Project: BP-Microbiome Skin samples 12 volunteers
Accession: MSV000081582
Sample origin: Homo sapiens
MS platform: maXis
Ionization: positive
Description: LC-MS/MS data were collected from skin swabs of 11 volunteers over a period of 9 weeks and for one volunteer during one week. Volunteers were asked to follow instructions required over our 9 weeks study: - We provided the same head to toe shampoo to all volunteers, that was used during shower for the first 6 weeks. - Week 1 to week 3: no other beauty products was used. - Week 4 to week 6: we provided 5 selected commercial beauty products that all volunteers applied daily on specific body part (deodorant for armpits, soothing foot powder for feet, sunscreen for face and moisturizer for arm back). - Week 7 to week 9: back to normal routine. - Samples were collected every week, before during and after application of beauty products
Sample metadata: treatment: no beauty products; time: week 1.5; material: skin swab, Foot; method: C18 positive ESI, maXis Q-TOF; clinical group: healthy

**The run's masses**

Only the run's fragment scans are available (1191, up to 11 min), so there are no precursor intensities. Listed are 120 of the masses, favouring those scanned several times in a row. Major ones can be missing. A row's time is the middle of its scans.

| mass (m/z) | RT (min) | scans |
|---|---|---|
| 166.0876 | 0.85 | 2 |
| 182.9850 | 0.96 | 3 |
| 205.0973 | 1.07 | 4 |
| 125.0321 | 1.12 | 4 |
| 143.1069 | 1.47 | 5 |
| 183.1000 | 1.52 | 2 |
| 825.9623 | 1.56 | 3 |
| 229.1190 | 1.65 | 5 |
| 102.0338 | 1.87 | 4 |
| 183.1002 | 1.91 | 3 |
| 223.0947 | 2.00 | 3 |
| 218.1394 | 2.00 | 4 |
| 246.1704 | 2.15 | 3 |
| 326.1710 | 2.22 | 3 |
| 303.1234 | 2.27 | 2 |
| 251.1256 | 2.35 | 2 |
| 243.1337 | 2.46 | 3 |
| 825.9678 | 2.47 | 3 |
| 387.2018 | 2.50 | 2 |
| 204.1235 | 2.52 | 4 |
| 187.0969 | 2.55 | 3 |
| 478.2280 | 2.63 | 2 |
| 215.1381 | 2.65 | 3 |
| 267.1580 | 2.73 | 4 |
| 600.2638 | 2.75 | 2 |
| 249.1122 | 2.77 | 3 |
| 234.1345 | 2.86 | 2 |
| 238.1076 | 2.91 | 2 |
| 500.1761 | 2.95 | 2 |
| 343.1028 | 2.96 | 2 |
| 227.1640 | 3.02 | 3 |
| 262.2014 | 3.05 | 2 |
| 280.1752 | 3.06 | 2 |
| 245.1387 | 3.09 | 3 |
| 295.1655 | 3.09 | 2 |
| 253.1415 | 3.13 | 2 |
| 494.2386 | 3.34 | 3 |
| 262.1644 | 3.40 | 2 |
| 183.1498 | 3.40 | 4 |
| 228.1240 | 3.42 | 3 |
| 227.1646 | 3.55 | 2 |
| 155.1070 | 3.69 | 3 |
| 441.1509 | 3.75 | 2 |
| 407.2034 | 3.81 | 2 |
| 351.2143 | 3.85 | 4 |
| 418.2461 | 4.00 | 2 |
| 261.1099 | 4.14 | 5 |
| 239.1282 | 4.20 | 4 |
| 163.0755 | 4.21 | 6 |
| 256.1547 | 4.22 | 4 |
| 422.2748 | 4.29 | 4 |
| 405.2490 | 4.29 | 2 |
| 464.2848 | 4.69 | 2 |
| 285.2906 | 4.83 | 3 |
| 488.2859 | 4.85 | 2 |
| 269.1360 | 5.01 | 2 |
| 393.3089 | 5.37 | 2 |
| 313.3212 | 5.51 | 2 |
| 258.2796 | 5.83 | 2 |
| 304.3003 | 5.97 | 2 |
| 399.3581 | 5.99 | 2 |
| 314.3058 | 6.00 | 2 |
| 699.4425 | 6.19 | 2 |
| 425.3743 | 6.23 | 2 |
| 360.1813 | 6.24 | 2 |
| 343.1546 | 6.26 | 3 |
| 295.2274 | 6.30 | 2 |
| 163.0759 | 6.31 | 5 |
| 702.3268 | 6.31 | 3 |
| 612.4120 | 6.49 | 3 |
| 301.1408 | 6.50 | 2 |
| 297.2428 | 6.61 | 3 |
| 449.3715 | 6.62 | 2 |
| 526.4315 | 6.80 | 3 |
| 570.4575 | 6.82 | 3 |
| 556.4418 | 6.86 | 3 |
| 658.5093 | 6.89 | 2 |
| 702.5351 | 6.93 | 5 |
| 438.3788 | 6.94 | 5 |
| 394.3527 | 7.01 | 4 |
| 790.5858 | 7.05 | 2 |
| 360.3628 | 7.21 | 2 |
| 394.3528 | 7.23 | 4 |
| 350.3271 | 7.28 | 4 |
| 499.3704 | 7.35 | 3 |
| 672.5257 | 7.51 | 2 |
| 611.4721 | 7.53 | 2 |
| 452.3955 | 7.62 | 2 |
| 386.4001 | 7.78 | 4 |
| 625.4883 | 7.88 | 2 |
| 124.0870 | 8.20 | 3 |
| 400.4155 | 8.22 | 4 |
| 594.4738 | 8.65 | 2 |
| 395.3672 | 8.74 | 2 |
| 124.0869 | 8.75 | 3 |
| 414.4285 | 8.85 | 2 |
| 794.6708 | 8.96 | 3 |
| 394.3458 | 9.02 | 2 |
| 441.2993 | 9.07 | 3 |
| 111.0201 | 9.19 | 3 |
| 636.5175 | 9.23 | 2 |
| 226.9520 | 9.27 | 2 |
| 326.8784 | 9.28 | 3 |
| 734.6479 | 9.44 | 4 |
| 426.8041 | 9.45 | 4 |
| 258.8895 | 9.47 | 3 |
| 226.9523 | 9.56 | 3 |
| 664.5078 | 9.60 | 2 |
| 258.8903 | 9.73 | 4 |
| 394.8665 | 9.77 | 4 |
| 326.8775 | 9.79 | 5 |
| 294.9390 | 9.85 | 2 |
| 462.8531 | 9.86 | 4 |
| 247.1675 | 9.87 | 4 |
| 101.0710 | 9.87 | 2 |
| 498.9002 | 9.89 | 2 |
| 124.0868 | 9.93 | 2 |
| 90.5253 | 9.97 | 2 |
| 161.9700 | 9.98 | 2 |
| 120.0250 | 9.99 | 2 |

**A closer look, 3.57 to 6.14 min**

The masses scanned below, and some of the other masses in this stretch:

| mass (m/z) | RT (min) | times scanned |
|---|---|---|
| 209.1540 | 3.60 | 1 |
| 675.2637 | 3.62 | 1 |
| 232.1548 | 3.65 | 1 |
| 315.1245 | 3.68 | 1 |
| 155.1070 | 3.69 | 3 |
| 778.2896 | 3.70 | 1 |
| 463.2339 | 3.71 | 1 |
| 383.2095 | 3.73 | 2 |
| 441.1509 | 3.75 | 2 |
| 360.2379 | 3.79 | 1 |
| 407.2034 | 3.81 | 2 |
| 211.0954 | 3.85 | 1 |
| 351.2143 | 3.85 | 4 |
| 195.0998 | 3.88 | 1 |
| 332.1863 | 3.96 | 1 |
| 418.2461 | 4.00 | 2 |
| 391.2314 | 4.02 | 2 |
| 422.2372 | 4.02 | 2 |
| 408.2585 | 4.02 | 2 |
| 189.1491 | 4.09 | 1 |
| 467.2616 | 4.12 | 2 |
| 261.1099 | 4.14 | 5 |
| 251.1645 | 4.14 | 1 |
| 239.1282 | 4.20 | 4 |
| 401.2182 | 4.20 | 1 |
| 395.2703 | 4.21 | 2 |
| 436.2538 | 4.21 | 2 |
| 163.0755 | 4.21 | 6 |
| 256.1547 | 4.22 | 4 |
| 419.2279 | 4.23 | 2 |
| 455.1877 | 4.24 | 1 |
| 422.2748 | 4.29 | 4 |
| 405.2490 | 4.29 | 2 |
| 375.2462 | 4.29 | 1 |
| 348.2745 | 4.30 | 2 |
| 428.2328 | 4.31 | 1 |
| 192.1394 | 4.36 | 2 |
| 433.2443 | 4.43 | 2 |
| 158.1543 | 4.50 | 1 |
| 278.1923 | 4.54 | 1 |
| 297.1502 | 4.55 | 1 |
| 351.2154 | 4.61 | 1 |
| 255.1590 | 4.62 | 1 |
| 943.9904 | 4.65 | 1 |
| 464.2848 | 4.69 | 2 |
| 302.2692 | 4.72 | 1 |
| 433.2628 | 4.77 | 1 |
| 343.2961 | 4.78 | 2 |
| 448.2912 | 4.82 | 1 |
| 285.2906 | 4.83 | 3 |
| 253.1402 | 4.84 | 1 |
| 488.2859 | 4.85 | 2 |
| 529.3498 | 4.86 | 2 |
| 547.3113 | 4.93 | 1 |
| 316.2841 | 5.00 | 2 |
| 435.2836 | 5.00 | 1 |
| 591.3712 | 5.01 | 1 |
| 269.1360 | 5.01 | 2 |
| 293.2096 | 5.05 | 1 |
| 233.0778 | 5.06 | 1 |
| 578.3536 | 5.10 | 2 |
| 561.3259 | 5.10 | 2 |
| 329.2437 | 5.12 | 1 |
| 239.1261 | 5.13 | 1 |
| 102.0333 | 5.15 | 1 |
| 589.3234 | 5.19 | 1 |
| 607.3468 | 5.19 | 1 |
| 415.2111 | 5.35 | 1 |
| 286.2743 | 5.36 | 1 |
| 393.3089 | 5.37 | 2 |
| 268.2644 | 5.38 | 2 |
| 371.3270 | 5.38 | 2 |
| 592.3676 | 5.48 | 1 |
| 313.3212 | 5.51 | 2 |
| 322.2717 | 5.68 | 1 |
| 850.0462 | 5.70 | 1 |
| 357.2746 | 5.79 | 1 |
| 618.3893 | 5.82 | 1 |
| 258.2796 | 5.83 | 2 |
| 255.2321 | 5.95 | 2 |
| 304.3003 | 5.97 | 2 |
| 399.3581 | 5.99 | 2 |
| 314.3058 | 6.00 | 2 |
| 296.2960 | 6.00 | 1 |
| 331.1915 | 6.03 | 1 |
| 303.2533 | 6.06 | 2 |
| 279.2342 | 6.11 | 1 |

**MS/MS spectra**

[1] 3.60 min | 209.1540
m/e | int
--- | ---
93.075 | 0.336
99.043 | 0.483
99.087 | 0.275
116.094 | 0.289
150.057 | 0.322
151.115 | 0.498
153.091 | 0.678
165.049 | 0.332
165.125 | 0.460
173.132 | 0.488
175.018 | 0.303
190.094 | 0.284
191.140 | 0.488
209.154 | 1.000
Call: The ion is C13H21O2+. Much of the strong signal is not assigned to this ion.

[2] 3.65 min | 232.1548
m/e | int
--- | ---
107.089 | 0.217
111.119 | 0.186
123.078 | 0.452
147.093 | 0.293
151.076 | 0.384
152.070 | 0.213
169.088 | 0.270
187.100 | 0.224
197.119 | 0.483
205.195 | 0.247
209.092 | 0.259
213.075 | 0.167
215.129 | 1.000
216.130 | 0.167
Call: Ion formula probably C11H22NO4+. Much of the strong signal is not assigned to this ion.

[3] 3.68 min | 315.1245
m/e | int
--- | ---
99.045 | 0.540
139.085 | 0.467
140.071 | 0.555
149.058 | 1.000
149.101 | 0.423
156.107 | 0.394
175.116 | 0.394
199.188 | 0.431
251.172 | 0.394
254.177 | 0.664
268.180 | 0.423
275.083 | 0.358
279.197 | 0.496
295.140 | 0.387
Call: Ion formula probably C18H19O5+. This scan alone may not settle the call. Much of the strong signal is not assigned to this ion.

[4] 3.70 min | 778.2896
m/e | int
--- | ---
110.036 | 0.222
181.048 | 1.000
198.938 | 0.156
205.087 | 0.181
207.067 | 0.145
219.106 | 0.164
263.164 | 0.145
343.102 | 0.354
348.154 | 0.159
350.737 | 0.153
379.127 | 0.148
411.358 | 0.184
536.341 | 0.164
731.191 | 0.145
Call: Ion formula probably C37H48NO17+. This scan alone may not settle the call. Confidence 0.80.
Peaks: 343.102 = C15H19O9+; 263.164 = C16H23O3+; 205.087 = C12H13O3+; 181.048 = C9H9O4+

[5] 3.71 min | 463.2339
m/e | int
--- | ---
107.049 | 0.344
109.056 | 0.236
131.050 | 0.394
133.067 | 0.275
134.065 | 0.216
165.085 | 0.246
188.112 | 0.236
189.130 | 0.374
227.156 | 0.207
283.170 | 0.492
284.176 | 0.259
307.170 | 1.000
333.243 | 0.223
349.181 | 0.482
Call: Ion formula probably C25H35O8+. This scan alone may not settle the call. Much of the strong signal is not assigned to this ion.

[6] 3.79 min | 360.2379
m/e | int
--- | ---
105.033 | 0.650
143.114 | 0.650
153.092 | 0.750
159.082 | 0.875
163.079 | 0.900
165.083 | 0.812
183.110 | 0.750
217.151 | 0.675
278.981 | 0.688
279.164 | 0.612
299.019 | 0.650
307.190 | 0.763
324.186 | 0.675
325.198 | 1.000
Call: Ion formula probably C18H34NO6+. Much of the strong signal is not assigned to this ion.

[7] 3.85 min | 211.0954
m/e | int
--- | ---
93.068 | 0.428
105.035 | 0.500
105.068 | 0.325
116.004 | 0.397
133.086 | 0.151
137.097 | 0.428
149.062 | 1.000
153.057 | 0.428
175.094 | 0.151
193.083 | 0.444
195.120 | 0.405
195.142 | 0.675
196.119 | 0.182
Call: Ion formula probably C11H15O4+. This scan alone may not settle the call. Much of the strong signal is not assigned to this ion.

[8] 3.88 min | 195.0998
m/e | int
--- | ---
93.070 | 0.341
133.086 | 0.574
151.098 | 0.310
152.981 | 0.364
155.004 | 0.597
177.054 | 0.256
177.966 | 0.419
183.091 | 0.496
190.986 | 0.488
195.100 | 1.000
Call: Ion formula probably C9H16NaO3+. This ion alone may not settle the call.

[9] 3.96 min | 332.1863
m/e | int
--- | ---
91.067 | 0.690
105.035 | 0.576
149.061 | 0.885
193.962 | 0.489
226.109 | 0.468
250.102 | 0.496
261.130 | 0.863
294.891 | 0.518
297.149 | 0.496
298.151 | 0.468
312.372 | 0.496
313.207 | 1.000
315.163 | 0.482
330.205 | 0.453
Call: Ion formula probably C19H26NO4+. Much of the strong signal is not assigned to this ion.

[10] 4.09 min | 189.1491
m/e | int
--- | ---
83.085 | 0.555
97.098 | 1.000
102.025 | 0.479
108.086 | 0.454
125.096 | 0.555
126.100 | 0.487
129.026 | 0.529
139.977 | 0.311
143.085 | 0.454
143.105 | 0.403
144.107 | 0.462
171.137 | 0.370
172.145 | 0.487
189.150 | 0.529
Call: C10H21O3+; most likely C10H20O3 as [M+H]+. No structure assigned. Much of the strong signal is not assigned to this ion.

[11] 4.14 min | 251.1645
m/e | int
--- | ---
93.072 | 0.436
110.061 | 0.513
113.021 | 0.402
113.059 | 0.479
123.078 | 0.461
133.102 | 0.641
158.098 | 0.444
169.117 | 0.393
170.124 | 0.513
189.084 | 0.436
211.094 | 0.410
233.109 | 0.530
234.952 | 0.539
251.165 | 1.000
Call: Ion formula probably C15H23O3+. This scan alone may not settle the call. Much of the strong signal is not assigned to this ion.

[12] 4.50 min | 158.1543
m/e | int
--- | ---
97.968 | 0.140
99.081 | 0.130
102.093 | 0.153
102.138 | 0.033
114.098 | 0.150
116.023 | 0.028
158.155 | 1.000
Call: Ion formula probably C9H20NO+. This scan alone may not settle the call.

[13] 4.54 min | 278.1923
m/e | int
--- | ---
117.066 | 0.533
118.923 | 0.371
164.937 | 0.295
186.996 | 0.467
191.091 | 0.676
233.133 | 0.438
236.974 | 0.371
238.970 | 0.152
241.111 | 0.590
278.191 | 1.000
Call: Ion formula probably C20H24N+. This scan alone may not settle the call. Much of the strong signal is not assigned to this ion.

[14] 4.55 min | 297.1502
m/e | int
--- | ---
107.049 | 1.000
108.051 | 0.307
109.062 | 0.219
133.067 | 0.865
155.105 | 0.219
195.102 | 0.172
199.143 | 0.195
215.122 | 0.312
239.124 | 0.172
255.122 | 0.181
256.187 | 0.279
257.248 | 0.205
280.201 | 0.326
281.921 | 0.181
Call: Ion formula probably C19H21O3+. Much of the strong signal is not assigned to this ion.

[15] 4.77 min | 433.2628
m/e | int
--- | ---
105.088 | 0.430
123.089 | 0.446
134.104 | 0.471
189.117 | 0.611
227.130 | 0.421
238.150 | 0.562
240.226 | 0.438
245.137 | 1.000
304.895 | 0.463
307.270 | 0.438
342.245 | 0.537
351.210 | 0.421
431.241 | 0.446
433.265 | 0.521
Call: Unassigned.

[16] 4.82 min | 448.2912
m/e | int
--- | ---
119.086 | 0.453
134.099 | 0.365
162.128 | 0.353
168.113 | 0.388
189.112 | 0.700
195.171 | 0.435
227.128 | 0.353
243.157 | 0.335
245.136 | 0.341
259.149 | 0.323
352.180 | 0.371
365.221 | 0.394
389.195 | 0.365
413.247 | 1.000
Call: Small ions: 162.128 C11H16N+, 119.086 C9H11+.

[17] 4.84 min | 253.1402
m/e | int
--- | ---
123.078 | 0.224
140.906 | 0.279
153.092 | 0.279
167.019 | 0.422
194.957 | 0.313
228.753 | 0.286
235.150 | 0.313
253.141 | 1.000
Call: Ion formula probably C12H22NaO4+. This ion alone may not settle the call.

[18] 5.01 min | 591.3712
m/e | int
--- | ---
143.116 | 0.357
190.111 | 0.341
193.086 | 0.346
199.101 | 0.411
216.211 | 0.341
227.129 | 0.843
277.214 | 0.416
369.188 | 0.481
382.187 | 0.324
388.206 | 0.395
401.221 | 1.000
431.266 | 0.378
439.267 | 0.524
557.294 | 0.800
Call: Not annotated.

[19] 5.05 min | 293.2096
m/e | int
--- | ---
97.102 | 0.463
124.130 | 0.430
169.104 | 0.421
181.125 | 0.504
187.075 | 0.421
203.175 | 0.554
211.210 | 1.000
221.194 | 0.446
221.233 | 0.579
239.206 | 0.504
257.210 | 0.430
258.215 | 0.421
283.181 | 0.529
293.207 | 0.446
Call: Ion formula probably C16H30NaO3+. This ion alone may not settle the call. Much of the strong signal is not assigned to this ion.

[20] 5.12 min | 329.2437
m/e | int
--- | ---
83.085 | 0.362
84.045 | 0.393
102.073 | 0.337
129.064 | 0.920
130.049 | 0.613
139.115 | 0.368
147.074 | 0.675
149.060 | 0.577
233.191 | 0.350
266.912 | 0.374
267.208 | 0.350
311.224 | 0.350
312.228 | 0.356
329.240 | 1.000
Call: Small ions: 84.045 C4H6NO+, 83.085 C6H11+. Possible markers: 84.045 (glutamate or glutamine fragment).

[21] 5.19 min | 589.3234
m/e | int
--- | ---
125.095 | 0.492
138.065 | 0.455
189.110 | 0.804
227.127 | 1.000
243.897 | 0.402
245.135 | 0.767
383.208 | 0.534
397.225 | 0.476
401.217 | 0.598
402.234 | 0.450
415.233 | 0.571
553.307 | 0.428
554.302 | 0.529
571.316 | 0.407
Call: Ion formula probably C29H49O12+. This ion alone may not settle the call.

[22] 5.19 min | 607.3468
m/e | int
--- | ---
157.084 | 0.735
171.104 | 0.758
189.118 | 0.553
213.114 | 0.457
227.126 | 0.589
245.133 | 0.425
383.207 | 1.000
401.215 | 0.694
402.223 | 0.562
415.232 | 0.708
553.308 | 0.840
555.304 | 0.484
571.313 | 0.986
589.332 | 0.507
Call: Ion formula probably C29H52NO12+. The selected precursor is its M+1 isotope peak. Confidence 0.61.

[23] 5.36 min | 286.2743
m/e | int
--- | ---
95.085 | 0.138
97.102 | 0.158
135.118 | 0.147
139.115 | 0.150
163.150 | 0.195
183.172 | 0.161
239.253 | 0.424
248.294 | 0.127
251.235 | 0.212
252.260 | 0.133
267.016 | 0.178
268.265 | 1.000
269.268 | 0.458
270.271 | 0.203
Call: C17H36NO2+; most likely C17H35NO2 as [M+H]+. No structure assigned. Much of the strong signal is not assigned to this ion.

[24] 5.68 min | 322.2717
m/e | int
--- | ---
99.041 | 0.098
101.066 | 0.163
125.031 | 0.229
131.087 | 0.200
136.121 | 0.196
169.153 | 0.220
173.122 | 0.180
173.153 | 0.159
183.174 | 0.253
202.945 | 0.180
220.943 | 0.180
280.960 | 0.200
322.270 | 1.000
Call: The ion is C18H37NNaO2+. This ion alone may not settle the call.

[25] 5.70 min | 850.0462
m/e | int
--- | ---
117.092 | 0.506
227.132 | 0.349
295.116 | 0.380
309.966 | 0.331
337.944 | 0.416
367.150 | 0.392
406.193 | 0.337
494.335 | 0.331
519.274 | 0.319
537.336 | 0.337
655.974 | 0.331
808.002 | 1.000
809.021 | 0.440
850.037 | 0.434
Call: Neutral losses: C3H6 to 808.002. Small ions: 117.092 C6H13O2+.

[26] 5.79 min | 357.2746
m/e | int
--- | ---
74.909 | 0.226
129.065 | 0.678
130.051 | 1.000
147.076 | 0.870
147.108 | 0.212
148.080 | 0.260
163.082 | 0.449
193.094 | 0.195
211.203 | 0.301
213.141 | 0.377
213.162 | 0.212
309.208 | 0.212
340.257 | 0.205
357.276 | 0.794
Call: Likely Gln-C14:0, CCCCCCCCCCCCCC(=O)NC(CCC(N)=O)C(=O)O or a close isomer (C19H36N2O4, [M+H]+).

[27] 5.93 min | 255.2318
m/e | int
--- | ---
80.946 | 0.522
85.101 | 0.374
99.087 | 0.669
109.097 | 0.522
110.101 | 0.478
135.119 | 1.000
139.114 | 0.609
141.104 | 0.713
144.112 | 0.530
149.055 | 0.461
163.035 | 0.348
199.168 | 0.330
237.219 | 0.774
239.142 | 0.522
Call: Neutral losses: C4H8 to 199.168. Small ions: 85.101 C6H13+.

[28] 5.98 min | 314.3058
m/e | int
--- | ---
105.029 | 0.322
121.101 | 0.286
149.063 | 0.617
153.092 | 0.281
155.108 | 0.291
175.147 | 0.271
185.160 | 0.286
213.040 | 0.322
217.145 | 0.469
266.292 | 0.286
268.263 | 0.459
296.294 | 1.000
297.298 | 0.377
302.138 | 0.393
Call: Ion formula probably C19H40NO2+. Much of the strong signal is not assigned to this ion.

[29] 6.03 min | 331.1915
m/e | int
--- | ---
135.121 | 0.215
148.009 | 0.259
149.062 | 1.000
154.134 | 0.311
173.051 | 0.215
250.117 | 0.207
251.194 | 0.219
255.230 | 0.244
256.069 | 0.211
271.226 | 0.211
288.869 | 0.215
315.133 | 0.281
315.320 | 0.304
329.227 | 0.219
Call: Ion formula probably C18H28NaO4+. This ion alone may not settle the call. Much of the strong signal is not assigned to this ion.

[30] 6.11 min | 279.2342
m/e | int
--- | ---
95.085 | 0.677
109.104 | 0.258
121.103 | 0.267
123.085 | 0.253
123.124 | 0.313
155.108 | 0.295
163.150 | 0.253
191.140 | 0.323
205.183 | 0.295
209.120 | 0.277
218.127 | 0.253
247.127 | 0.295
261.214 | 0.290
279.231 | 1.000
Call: The ion is C18H31O2+. This scan alone may not settle the call. Much of the strong signal is not assigned to this ion.

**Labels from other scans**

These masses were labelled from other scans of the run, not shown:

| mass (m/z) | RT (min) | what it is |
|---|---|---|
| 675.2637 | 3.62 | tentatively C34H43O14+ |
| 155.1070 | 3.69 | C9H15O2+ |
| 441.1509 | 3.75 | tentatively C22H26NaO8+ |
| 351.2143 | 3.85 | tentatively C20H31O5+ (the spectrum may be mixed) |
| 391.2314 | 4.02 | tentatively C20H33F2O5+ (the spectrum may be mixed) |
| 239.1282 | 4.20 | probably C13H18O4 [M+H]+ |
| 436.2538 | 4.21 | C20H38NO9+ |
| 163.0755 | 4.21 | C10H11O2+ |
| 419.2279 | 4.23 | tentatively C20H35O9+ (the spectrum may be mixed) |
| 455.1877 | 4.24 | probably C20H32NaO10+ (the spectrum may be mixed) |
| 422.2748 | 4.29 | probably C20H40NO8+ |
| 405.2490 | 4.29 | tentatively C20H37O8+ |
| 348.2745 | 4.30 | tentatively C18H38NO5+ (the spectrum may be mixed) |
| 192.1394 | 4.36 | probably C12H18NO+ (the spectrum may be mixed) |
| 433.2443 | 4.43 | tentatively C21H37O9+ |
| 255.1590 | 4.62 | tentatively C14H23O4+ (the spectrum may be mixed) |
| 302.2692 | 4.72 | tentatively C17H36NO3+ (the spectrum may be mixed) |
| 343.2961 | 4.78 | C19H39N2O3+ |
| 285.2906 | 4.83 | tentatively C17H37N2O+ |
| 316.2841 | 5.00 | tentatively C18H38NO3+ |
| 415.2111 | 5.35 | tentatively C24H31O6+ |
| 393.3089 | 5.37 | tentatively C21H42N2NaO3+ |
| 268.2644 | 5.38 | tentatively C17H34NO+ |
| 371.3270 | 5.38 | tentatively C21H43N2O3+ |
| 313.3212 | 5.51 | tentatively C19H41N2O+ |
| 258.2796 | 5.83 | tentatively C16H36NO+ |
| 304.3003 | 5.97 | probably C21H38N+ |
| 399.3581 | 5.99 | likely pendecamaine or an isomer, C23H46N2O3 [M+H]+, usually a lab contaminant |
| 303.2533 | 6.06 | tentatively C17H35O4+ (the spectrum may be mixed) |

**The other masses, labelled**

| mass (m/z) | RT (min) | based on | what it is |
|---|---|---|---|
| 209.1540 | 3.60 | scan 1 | probably C13H21O2+ (the spectrum may be mixed) |
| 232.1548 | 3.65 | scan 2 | tentatively C11H22NO4+ (the spectrum may be mixed) |
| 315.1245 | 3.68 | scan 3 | tentatively C18H19O5+ (the spectrum may be mixed) |
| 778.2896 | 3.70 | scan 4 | tentatively C37H48NO17+ |
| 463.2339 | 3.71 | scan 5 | tentatively C25H35O8+ (the spectrum may be mixed) |
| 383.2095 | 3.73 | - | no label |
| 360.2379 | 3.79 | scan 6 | tentatively C18H34NO6+ (the spectrum may be mixed) |
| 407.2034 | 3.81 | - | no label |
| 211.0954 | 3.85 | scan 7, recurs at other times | tentatively C11H15O4+ (the spectrum may be mixed) (perhaps background, or a peak's tail) |
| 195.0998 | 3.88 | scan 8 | tentatively C9H16NaO3+ |
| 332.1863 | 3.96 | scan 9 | tentatively C19H26NO4+ (the spectrum may be mixed) |
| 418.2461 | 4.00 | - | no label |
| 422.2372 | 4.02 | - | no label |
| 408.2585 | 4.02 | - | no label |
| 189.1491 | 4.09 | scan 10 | probably C10H20O3 [M+H]+ (the spectrum may be mixed) |
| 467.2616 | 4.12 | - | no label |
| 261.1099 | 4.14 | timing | probably [M+Na]+ of the molecule that gives 239.1282 (C13H18O4) |
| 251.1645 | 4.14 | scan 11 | tentatively C15H23O3+ (the spectrum may be mixed) |
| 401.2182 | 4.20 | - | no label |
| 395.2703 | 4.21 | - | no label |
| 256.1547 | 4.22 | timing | probably [M+NH4]+ of the molecule that gives 239.1282 (C13H18O4) |
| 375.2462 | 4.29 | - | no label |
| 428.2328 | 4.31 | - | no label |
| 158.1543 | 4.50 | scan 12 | tentatively C9H20NO+ |
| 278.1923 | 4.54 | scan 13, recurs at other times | tentatively C20H24N+ (the spectrum may be mixed) (perhaps background, or a peak's tail) |
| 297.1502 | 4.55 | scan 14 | tentatively C19H21O3+ (the spectrum may be mixed) |
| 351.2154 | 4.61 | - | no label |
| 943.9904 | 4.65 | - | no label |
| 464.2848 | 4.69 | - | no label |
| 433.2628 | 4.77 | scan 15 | no label |
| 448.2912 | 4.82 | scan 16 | no label |
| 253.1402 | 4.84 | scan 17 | tentatively C12H22NaO4+ |
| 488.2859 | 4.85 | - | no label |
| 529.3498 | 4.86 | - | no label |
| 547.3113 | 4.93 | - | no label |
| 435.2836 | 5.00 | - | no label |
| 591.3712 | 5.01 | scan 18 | no label |
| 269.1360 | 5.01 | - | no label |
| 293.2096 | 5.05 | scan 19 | tentatively C16H30NaO3+ (the spectrum may be mixed) |
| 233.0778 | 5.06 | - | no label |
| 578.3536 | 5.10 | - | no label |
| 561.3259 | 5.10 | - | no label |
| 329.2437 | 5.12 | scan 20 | no label |
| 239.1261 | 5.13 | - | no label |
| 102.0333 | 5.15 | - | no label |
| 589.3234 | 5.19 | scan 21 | tentatively C29H49O12+ |
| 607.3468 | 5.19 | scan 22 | perhaps an isotope peak of C29H52NO12+ |
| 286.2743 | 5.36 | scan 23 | probably C17H35NO2 [M+H]+ (the spectrum may be mixed) |
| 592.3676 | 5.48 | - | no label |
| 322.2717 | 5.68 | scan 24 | probably C18H37NNaO2+ |
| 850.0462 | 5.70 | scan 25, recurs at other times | no label (perhaps background, or a peak's tail) |
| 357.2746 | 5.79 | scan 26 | likely Gln-C14:0 or an isomer, C19H36N2O4 [M+H]+ |
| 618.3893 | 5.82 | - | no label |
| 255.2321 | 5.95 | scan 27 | no label |
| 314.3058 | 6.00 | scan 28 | tentatively C19H40NO2+ (the spectrum may be mixed) |
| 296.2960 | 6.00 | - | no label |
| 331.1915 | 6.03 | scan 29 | tentatively C18H28NaO4+ (the spectrum may be mixed) |
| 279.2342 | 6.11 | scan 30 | probably C18H31O2+ (the spectrum may be mixed) |

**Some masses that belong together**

- At 4.20 min, 3 masses probably come from one molecule, C13H18O4: 239.1282 [M+H]+, 261.1099 [M+Na]+ and 256.1547 [M+NH4]+.